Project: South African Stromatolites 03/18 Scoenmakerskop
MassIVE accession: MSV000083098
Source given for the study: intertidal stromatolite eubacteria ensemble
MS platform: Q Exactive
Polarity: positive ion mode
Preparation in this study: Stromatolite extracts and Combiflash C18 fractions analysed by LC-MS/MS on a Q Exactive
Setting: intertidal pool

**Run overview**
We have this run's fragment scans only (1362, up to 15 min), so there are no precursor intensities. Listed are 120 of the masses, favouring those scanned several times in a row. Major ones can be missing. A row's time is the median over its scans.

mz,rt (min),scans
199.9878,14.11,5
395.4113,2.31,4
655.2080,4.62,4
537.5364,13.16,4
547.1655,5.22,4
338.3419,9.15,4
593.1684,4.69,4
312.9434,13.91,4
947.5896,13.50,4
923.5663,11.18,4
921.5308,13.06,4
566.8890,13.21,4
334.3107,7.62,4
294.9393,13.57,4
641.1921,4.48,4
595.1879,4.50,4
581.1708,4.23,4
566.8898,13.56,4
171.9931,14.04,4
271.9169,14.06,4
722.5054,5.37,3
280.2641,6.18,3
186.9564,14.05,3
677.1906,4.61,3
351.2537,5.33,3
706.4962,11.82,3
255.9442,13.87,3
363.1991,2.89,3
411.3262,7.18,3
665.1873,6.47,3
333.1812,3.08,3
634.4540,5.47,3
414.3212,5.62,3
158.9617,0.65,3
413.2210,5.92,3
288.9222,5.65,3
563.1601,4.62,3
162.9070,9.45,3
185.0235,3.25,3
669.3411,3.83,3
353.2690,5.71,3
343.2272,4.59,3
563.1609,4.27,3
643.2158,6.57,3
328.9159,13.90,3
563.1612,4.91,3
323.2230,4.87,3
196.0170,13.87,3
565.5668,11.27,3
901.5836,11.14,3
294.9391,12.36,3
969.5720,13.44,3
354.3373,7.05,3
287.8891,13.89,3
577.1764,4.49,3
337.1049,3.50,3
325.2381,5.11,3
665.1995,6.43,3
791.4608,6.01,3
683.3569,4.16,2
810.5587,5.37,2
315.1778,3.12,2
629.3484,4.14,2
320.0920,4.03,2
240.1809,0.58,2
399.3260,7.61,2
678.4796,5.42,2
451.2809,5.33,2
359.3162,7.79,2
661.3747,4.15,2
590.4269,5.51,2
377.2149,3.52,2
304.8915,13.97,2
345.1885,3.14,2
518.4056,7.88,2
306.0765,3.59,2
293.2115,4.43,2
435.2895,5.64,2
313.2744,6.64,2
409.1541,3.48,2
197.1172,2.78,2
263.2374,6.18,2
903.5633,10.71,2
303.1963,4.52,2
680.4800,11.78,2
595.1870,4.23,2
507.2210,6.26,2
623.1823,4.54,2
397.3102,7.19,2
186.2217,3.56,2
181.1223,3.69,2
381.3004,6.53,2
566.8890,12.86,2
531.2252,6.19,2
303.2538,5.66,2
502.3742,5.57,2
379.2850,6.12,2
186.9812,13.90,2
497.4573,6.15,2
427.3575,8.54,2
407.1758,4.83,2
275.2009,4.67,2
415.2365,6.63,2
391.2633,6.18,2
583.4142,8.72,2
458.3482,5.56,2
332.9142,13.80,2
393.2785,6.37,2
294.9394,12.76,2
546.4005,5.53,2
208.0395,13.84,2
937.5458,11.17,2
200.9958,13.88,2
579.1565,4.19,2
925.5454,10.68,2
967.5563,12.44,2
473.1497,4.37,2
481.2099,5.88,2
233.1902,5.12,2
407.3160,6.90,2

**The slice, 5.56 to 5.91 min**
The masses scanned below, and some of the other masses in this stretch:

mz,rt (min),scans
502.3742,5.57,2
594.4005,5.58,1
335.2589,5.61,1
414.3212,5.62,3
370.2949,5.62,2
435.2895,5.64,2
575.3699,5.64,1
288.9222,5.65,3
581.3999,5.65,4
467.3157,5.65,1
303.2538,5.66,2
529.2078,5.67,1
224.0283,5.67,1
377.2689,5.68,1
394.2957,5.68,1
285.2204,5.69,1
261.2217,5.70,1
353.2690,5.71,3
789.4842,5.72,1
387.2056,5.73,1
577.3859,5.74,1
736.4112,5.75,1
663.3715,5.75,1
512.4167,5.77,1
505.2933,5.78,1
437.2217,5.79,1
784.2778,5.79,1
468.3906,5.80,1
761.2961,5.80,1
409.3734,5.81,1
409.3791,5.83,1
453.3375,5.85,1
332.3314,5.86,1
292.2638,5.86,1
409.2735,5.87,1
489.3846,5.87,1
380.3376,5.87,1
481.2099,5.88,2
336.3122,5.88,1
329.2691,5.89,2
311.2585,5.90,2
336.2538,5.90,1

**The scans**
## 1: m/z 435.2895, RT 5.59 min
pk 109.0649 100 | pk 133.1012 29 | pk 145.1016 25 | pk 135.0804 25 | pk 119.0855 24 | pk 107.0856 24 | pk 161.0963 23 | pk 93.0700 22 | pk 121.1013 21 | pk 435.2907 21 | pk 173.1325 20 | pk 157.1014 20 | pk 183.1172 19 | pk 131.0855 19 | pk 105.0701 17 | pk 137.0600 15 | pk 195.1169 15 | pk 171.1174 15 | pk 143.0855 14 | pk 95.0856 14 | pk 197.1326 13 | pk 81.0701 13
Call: The ion is C29H39O3+.
Fragment ions: 81.0701: C6H9+; 93.0700: C7H9+; 95.0856: C7H11+; 105.0701: C8H9+; 107.0856: C8H11+; 109.0649: C7H9O+; 119.0855: C9H11+; 121.1013: C9H13+; 131.0855: C10H11+; 133.1012: C10H13+; 135.0804: C9H11O+; 137.0600: C8H9O2+; 143.0855: C11H11+; 145.1016: C11H13+; 157.1014: C12H13+; 161.0963: C11H13O+; 171.1174: C13H15+; 173.1325: C13H17+; 183.1172: C14H15+; 195.1169: C15H15+; 197.1326: C15H17+; 435.2907: C29H39O3+ precursor

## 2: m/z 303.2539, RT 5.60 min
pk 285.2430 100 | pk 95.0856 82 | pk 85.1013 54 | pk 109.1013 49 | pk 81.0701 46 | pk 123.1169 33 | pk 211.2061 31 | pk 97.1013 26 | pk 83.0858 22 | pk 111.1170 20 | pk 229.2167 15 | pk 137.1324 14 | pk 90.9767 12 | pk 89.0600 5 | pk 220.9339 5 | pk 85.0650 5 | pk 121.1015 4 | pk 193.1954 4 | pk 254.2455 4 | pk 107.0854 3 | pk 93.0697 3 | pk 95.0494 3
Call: Tentative: MG 14:0 (C17H34O4, [M+H]+). (monoacylglycerol).
Fragment ions: 81.0701: C6H9+; 83.0858: C6H11+; 85.0650: C5H9O+; 85.1013: C6H13+; 95.0856: C7H11+; 97.1013: C7H13+; 109.1013: C8H13+; 111.1170: C8H15+; 123.1169: C9H15+; 137.1324: C10H17+; 193.1954: C14H25+; 211.2061: C14H27O+; 229.2167: C14H29O2+; 285.2430: C17H33O3+

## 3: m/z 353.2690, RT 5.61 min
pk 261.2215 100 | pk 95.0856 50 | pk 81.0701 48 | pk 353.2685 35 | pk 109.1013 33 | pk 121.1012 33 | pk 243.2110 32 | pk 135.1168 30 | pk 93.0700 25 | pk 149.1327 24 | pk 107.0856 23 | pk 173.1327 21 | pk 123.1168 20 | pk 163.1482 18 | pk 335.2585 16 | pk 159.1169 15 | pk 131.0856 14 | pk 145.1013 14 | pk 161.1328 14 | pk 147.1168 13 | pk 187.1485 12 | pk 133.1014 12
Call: Lipid MG 18:3 (C21H36O4, [M+H]+); chains and positions are not fixed.
Fragment ions: 81.0701: C6H9+; 93.0700: C7H9+; 95.0856: C7H11+; 107.0856: C8H11+; 109.1013: C8H13+; 121.1012: C9H13+; 123.1168: C9H15+; 131.0856: C10H11+; 133.1014: C10H13+; 135.1168: C10H15+; 145.1013: C11H13+; 147.1168: C11H15+; 149.1327: C11H17+; 159.1169: C12H15+; 161.1328: C12H17+; 163.1482: C12H19+; 173.1327: C13H17+; 187.1485: C14H19+; 243.2110: C18H27+; 261.2215: C18H29O+; 335.2585: C21H35O3+; 353.2685: C21H37O4+ precursor

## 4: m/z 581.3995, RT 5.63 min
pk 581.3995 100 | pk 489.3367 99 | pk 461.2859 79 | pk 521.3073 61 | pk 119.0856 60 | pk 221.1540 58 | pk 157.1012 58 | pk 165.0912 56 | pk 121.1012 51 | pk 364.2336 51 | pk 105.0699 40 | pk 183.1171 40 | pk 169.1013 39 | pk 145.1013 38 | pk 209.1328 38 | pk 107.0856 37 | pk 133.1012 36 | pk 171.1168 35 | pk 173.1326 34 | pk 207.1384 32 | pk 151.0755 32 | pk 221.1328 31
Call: Ion formula probably C40H53O3+. Likely class: Prenol lipids.
Fragment ions: 105.0699: C8H9+; 107.0856: C8H11+; 119.0856: C9H11+; 121.1012: C9H13+; 133.1012: C10H13+; 145.1013: C11H13+; 151.0755: C9H11O2+; 157.1012: C12H13+; 165.0912: C10H13O2+; 169.1013: C13H13+; 171.1168: C13H15+; 173.1326: C13H17+; 183.1171: C14H15+; 207.1384: C13H19O2+; 209.1328: C16H17+; 221.1328: C17H17+; 221.1540: C14H21O2+; 489.3367: C33H45O3+; 581.3995: C40H53O3+ precursor

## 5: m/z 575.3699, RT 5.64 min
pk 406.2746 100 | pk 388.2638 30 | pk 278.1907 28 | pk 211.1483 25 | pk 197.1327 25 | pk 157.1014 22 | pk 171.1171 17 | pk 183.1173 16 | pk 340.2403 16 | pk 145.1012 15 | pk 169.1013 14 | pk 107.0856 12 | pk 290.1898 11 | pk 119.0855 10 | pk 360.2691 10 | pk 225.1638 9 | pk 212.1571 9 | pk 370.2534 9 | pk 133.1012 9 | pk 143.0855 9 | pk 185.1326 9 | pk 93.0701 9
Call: Low-mass fragments fit 171.1171 C13H15+, 169.1013 C13H13+, 157.1014 C12H13+, 145.1012 C11H13+, 143.0855 C11H11+, 133.1012 C10H13+, 119.0855 C9H11+, 107.0856 C8H11+, 93.0701 C7H9+.

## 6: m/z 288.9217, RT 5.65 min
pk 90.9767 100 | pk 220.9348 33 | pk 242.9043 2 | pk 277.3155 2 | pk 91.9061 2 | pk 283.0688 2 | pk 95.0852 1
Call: Reads as inorganic or metal-containing ion. A better scan would help confirm this.

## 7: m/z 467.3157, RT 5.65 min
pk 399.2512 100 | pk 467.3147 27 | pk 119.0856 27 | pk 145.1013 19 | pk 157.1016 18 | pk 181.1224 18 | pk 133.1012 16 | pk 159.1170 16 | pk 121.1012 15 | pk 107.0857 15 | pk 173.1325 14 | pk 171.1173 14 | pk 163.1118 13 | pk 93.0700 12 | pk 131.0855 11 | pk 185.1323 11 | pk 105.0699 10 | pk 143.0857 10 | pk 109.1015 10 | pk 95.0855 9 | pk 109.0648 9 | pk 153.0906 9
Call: Low-mass fragments fit 173.1325 C13H17+, 171.1173 C13H15+, 163.1118 C11H15O+, 159.1170 C12H15+, 157.1016 C12H13+, 145.1013 C11H13+, 143.0857 C11H11+, 133.1012 C10H13+, 131.0855 C10H11+, 121.1012 C9H13+, 119.0856 C9H11+, 109.1015 C8H13+, 109.0648 C7H9O+, 107.0857 C8H11+, 105.0699 C8H9+, 95.0855 C7H11+, 93.0700 C7H9+. Tentative formulas, best first: C23H48O7P+ 0.14.

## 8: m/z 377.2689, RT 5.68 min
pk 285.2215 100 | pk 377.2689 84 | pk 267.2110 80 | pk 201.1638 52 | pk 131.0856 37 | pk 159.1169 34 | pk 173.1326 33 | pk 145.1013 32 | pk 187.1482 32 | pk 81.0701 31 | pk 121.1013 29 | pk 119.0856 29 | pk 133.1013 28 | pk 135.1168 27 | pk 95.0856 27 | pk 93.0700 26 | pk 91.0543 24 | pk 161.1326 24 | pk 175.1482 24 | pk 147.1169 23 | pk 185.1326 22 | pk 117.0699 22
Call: The ion is C23H37O4+.
Fragment ions: 81.0701: C6H9+; 91.0543: C7H7+; 93.0700: C7H9+; 95.0856: C7H11+; 117.0699: C9H9+; 119.0856: C9H11+; 121.1013: C9H13+; 131.0856: C10H11+; 133.1013: C10H13+; 135.1168: C10H15+; 145.1013: C11H13+; 147.1169: C11H15+; 159.1169: C12H15+; 161.1326: C12H17+; 173.1326: C13H17+; 175.1482: C13H19+; 185.1326: C14H17+; 187.1482: C14H19+; 201.1638: C15H21+; 267.2110: C20H27+; 285.2215: C20H29O+; 377.2689: C23H37O4+ precursor

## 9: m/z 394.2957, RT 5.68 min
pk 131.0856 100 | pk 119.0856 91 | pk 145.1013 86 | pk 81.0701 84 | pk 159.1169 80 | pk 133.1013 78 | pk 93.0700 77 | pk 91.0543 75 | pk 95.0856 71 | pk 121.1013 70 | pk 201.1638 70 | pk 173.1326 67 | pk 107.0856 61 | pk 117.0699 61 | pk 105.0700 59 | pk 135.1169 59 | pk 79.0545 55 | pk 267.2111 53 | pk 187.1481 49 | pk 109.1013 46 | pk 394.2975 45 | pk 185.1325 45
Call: The ion is C23H40NO4+.
Fragment ions: 79.0545: C6H7+; 81.0701: C6H9+; 91.0543: C7H7+; 93.0700: C7H9+; 95.0856: C7H11+; 105.0700: C8H9+; 107.0856: C8H11+; 109.1013: C8H13+; 117.0699: C9H9+; 119.0856: C9H11+; 121.1013: C9H13+; 131.0856: C10H11+; 133.1013: C10H13+; 135.1169: C10H15+; 145.1013: C11H13+; 159.1169: C12H15+; 173.1326: C13H17+; 185.1325: C14H17+; 187.1481: C14H19+; 201.1638: C15H21+; 267.2111: C20H27+; 394.2975: C23H40NO4+ precursor

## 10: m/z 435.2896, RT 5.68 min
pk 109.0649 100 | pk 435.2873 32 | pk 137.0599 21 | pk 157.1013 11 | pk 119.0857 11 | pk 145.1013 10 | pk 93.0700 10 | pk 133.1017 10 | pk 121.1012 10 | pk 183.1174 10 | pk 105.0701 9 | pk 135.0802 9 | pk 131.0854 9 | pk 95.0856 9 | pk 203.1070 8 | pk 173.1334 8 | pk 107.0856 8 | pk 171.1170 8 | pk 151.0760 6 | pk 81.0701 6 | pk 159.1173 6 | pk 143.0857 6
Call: The ion is C29H39O3+.
Fragment ions: 81.0701: C6H9+; 93.0700: C7H9+; 95.0856: C7H11+; 105.0701: C8H9+; 107.0856: C8H11+; 109.0649: C7H9O+; 119.0857: C9H11+; 121.1012: C9H13+; 131.0854: C10H11+; 133.1017: C10H13+; 135.0802: C9H11O+; 137.0599: C8H9O2+; 143.0857: C11H11+; 145.1013: C11H13+; 151.0760: C9H11O2+; 157.1013: C12H13+; 159.1173: C12H15+; 171.1170: C13H15+; 173.1334: C13H17+; 183.1174: C14H15+; 203.1070: C13H15O2+; 435.2873: C29H39O3+ precursor

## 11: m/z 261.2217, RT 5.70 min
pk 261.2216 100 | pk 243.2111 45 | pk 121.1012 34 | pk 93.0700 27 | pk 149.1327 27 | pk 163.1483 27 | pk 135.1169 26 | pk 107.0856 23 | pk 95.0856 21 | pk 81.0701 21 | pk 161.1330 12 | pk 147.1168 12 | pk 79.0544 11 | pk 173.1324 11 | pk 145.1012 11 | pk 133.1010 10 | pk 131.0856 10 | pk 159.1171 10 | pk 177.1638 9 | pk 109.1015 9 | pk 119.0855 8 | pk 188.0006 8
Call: The ion is C18H29O+. Likely class: Fatty Acyls.
Fragment ions: 79.0544: C6H7+; 81.0701: C6H9+; 93.0700: C7H9+; 95.0856: C7H11+; 107.0856: C8H11+; 109.1015: C8H13+; 119.0855: C9H11+; 121.1012: C9H13+; 131.0856: C10H11+; 133.1010: C10H13+; 135.1169: C10H15+; 145.1012: C11H13+; 147.1168: C11H15+; 149.1327: C11H17+; 159.1171: C12H15+; 161.1330: C12H17+; 163.1483: C12H19+; 173.1324: C13H17+; 177.1638: C13H21+; 243.2111: C18H27+; 261.2216: C18H29O+ precursor

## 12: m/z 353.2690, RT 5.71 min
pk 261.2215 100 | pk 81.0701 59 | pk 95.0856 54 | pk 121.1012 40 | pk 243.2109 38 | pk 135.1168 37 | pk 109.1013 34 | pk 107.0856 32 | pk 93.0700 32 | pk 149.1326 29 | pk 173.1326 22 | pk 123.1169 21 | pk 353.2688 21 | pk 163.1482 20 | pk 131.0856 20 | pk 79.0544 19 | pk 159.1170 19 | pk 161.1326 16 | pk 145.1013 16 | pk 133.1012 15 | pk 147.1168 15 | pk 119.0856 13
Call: Lipid MG 18:3 (C21H36O4, [M+H]+); chains and positions are not fixed.
Fragment ions: 79.0544: C6H7+; 81.0701: C6H9+; 93.0700: C7H9+; 95.0856: C7H11+; 107.0856: C8H11+; 109.1013: C8H13+; 119.0856: C9H11+; 121.1012: C9H13+; 123.1169: C9H15+; 131.0856: C10H11+; 133.1012: C10H13+; 135.1168: C10H15+; 145.1013: C11H13+; 147.1168: C11H15+; 149.1326: C11H17+; 159.1170: C12H15+; 161.1326: C12H17+; 163.1482: C12H19+; 173.1326: C13H17+; 243.2109: C18H27+; 261.2215: C18H29O+; 353.2688: C21H37O4+ precursor

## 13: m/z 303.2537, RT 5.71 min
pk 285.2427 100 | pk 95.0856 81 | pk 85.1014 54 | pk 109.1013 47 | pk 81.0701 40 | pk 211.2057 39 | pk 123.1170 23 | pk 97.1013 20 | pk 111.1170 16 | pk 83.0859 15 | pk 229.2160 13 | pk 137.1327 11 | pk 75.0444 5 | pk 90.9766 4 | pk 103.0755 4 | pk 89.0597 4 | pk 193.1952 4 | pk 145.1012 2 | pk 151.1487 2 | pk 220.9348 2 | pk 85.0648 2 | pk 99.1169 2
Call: Level 3: C17H34O4 | [M+H]+ | MG 14:0 or isomer.
Fragment ions: 75.0444: C3H7O2+; 81.0701: C6H9+; 83.0859: C6H11+; 85.1014: C6H13+; 95.0856: C7H11+; 97.1013: C7H13+; 109.1013: C8H13+; 111.1170: C8H15+; 123.1170: C9H15+; 137.1327: C10H17+; 193.1952: C14H25+; 211.2057: C14H27O+; 229.2160: C14H29O2+; 285.2427: C17H33O3+

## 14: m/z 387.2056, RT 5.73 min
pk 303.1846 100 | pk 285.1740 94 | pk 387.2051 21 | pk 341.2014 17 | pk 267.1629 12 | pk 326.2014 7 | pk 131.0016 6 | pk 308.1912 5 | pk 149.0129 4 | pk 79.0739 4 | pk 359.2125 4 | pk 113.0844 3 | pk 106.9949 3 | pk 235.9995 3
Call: Tentative formulas, best first: C17H31N4O4S+ 0.12.

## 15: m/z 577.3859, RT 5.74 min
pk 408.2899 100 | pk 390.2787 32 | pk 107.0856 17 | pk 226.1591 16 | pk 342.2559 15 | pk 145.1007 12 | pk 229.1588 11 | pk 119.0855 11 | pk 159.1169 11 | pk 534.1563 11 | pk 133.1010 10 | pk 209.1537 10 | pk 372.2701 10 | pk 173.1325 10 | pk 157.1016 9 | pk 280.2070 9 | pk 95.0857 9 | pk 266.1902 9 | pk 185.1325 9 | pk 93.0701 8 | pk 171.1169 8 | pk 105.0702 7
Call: Low-mass fragments fit 173.1325 C13H17+, 171.1169 C13H15+, 159.1169 C12H15+, 157.1016 C12H13+, 133.1010 C10H13+, 119.0855 C9H11+, 107.0856 C8H11+, 105.0702 C8H9+, 95.0857 C7H11+, 93.0701 C7H9+.

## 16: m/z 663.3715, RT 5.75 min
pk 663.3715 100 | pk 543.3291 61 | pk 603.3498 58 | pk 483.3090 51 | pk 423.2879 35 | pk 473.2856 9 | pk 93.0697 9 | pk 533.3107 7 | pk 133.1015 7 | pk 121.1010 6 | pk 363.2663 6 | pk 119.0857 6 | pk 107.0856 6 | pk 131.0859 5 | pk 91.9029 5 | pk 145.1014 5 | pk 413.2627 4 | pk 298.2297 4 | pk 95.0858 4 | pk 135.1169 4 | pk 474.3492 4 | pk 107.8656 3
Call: Ion C34H56NaO11+, likely [M+Na]+ of C34H56O11; structure open.
Fragment ions: 93.0697: C7H9+; 95.0858: C7H11+; 107.0856: C8H11+; 119.0857: C9H11+; 121.1010: C9H13+; 131.0859: C10H11+; 133.1015: C10H13+; 135.1169: C10H15+; 145.1014: C11H13+; 363.2663: C24H36NaO+; 423.2879: C26H40NaO3+; 483.3090: C28H44NaO5+; 543.3291: C30H48NaO7+; 603.3498: C32H52NaO9+; 663.3715: C34H56NaO11+ precursor

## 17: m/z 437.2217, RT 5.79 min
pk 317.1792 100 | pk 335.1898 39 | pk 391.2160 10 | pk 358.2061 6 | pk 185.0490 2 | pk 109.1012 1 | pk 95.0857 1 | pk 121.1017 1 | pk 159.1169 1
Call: Mass differences fit CH2O2 to 391.2160. Tentative formulas, best first: C21H33N4O4S+ 0.53. The first would be C21H32N4O4S as [M+H]+. If C21H33N4O4S+: fragments: 391.2160 C20H31N4O2S+, 335.1898 C17H27N4OS+.

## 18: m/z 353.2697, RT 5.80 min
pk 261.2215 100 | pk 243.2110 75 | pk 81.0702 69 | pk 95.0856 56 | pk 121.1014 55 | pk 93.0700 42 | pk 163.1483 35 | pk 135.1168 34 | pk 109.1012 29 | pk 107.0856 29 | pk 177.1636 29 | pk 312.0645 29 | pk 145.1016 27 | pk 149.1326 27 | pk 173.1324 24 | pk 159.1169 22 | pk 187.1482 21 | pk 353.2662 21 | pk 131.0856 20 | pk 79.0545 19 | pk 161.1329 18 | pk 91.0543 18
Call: Lipid MG 18:3 (C21H36O4, [M+H]+); chains and positions are not fixed.
Fragment ions: 79.0545: C6H7+; 81.0702: C6H9+; 91.0543: C7H7+; 93.0700: C7H9+; 95.0856: C7H11+; 107.0856: C8H11+; 109.1012: C8H13+; 121.1014: C9H13+; 131.0856: C10H11+; 135.1168: C10H15+; 145.1016: C11H13+; 149.1326: C11H17+; 159.1169: C12H15+; 161.1329: C12H17+; 163.1483: C12H19+; 173.1324: C13H17+; 177.1636: C13H21+; 187.1482: C14H19+; 243.2110: C18H27+; 261.2215: C18H29O+; 353.2662: C21H37O4+ precursor

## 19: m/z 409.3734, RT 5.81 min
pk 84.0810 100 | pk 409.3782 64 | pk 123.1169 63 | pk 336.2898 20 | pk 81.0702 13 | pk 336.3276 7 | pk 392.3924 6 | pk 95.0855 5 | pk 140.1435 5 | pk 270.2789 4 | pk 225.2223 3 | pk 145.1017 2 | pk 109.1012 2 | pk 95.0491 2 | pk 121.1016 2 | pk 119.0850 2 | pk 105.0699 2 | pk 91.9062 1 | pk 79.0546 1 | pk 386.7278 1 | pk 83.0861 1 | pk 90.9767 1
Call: Low-mass fragments fit 123.1169 C9H15+, 95.0855 C7H11+, 84.0810 C5H10N+, 81.0702 C6H9+. Possible markers: 84.0810 (lysine or pipecolate immonium).

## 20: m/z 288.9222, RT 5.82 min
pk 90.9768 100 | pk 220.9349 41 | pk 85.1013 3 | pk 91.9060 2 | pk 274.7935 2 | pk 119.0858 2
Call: Reads as inorganic or metal-containing ion.

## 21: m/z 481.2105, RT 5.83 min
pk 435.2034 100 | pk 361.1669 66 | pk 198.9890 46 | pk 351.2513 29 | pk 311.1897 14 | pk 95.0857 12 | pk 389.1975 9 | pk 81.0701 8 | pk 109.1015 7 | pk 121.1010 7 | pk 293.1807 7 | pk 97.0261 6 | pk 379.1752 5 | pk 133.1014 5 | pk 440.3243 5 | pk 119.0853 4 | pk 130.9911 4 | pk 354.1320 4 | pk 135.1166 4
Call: Low-mass fragments fit 133.1014 C10H13+, 121.1010 C9H13+, 109.1015 C8H13+, 95.0857 C7H11+, 81.0701 C6H9+.

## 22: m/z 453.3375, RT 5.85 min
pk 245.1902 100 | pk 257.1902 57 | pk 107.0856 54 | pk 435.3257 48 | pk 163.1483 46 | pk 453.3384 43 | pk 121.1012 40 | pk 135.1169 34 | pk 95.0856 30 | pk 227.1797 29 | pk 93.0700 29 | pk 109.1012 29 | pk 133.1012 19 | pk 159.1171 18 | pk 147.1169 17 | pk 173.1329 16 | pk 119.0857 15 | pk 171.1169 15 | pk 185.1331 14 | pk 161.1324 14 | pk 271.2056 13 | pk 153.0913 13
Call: The ion is C30H45O3+.
Fragment ions: 93.0700: C7H9+; 95.0856: C7H11+; 107.0856: C8H11+; 109.1012: C8H13+; 119.0857: C9H11+; 121.1012: C9H13+; 133.1012: C10H13+; 135.1169: C10H15+; 147.1169: C11H15+; 153.0913: C9H13O2+; 159.1171: C12H15+; 161.1324: C12H17+; 163.1483: C12H19+; 171.1169: C13H15+; 173.1329: C13H17+; 185.1331: C14H17+; 227.1797: C17H23+; 245.1902: C17H25O+; 257.1902: C18H25O+; 271.2056: C19H27O+; 435.3257: C30H43O2+; 453.3384: C30H45O3+ precursor

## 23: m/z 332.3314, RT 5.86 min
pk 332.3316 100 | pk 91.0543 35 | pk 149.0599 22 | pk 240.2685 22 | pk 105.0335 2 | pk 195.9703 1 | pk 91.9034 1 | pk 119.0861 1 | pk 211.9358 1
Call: The ion is C23H42N+. Likely class: Benzene and substituted derivatives.
Fragment ions: 91.0543: C7H7+; 240.2685: C16H34N+; 332.3316: C23H42N+ precursor

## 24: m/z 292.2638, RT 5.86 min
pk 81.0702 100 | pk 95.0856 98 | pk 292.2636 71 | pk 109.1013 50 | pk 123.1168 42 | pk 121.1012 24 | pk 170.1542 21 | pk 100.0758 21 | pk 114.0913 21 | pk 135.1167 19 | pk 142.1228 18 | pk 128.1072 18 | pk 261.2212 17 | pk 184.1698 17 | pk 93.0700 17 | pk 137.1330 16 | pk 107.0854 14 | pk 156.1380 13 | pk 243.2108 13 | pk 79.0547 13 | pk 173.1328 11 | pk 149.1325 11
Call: The ion is C19H34NO+.
Fragment ions: 79.0547: C6H7+; 81.0702: C6H9+; 93.0700: C7H9+; 95.0856: C7H11+; 100.0758: C5H10NO+; 107.0854: C8H11+; 109.1013: C8H13+; 114.0913: C6H12NO+; 121.1012: C9H13+; 123.1168: C9H15+; 128.1072: C7H14NO+; 135.1167: C10H15+; 137.1330: C10H17+; 142.1228: C8H16NO+; 149.1325: C11H17+; 156.1380: C9H18NO+; 170.1542: C10H20NO+; 184.1698: C11H22NO+; 243.2108: C18H27+; 261.2212: C18H29O+; 292.2636: C19H34NO+ precursor

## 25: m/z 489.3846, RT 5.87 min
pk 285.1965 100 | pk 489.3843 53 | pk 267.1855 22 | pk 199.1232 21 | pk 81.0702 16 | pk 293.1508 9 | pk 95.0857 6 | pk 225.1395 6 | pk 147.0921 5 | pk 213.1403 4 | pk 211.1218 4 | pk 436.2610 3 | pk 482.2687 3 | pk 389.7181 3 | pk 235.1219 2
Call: Ion formula probably C33H49N2O+.
Fragment ions: 81.0702: C6H9+; 95.0857: C7H11+; 147.0921: C9H11N2+; 199.1232: C13H15N2+; 225.1395: C15H17N2+; 267.1855: C18H23N2+; 285.1965: C18H25N2O+; 489.3843: C33H49N2O+ precursor

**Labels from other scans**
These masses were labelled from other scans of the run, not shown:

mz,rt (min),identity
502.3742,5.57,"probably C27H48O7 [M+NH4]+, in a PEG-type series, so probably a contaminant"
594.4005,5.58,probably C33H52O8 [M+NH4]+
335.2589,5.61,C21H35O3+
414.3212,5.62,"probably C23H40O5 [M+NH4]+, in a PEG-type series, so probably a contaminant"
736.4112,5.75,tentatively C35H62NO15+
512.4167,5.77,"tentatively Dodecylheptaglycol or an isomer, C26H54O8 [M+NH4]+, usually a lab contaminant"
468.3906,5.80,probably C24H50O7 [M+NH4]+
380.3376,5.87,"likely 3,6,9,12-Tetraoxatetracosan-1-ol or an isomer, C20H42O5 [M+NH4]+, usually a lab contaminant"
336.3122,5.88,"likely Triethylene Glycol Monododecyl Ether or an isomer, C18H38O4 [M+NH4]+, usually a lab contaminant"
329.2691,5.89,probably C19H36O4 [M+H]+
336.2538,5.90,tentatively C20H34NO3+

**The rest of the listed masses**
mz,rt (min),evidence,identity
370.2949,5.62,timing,probably [M+NH4]+ of the molecule that gives 353.2690 (MG 18:3)
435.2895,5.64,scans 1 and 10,C29H39O3+
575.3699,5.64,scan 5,unassigned
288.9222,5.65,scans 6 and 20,probably an inorganic or metal-containing ion
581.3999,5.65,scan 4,tentatively C40H53O3+
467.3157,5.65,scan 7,unassigned
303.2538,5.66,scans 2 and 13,"tentatively MG 14:0 or an isomer, C17H34O4 [M+H]+"
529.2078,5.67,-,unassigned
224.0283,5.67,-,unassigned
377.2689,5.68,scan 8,C23H37O4+
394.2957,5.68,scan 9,C23H40NO4+
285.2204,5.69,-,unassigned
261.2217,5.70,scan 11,C18H29O+
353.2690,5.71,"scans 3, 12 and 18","MG 18:3, C21H36O4 [M+H]+"
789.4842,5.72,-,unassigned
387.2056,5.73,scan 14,unassigned
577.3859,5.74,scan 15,unassigned
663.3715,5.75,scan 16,probably C34H56O11 [M+Na]+
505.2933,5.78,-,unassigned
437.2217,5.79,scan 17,unassigned
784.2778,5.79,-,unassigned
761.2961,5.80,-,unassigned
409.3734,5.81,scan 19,unassigned
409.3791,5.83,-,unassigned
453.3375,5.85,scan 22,C30H45O3+
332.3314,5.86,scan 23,C23H42N+
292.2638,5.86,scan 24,C19H34NO+
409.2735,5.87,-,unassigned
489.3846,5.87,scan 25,tentatively C33H49N2O+
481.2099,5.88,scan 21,unassigned
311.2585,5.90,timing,probably [M+H-H2O]+ of the molecule that gives 329.2691 (C19H36O4)

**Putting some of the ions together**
- At 5.71 min, 2 masses probably come from one molecule, MG 18:3 (C21H36O4): 353.2690 [M+H]+ and 370.2949 [M+NH4]+.
- At 5.89 min, 2 masses probably come from one molecule, C19H36O4: 329.2691 [M+H]+ and 311.2585 [M+H-H2O]+.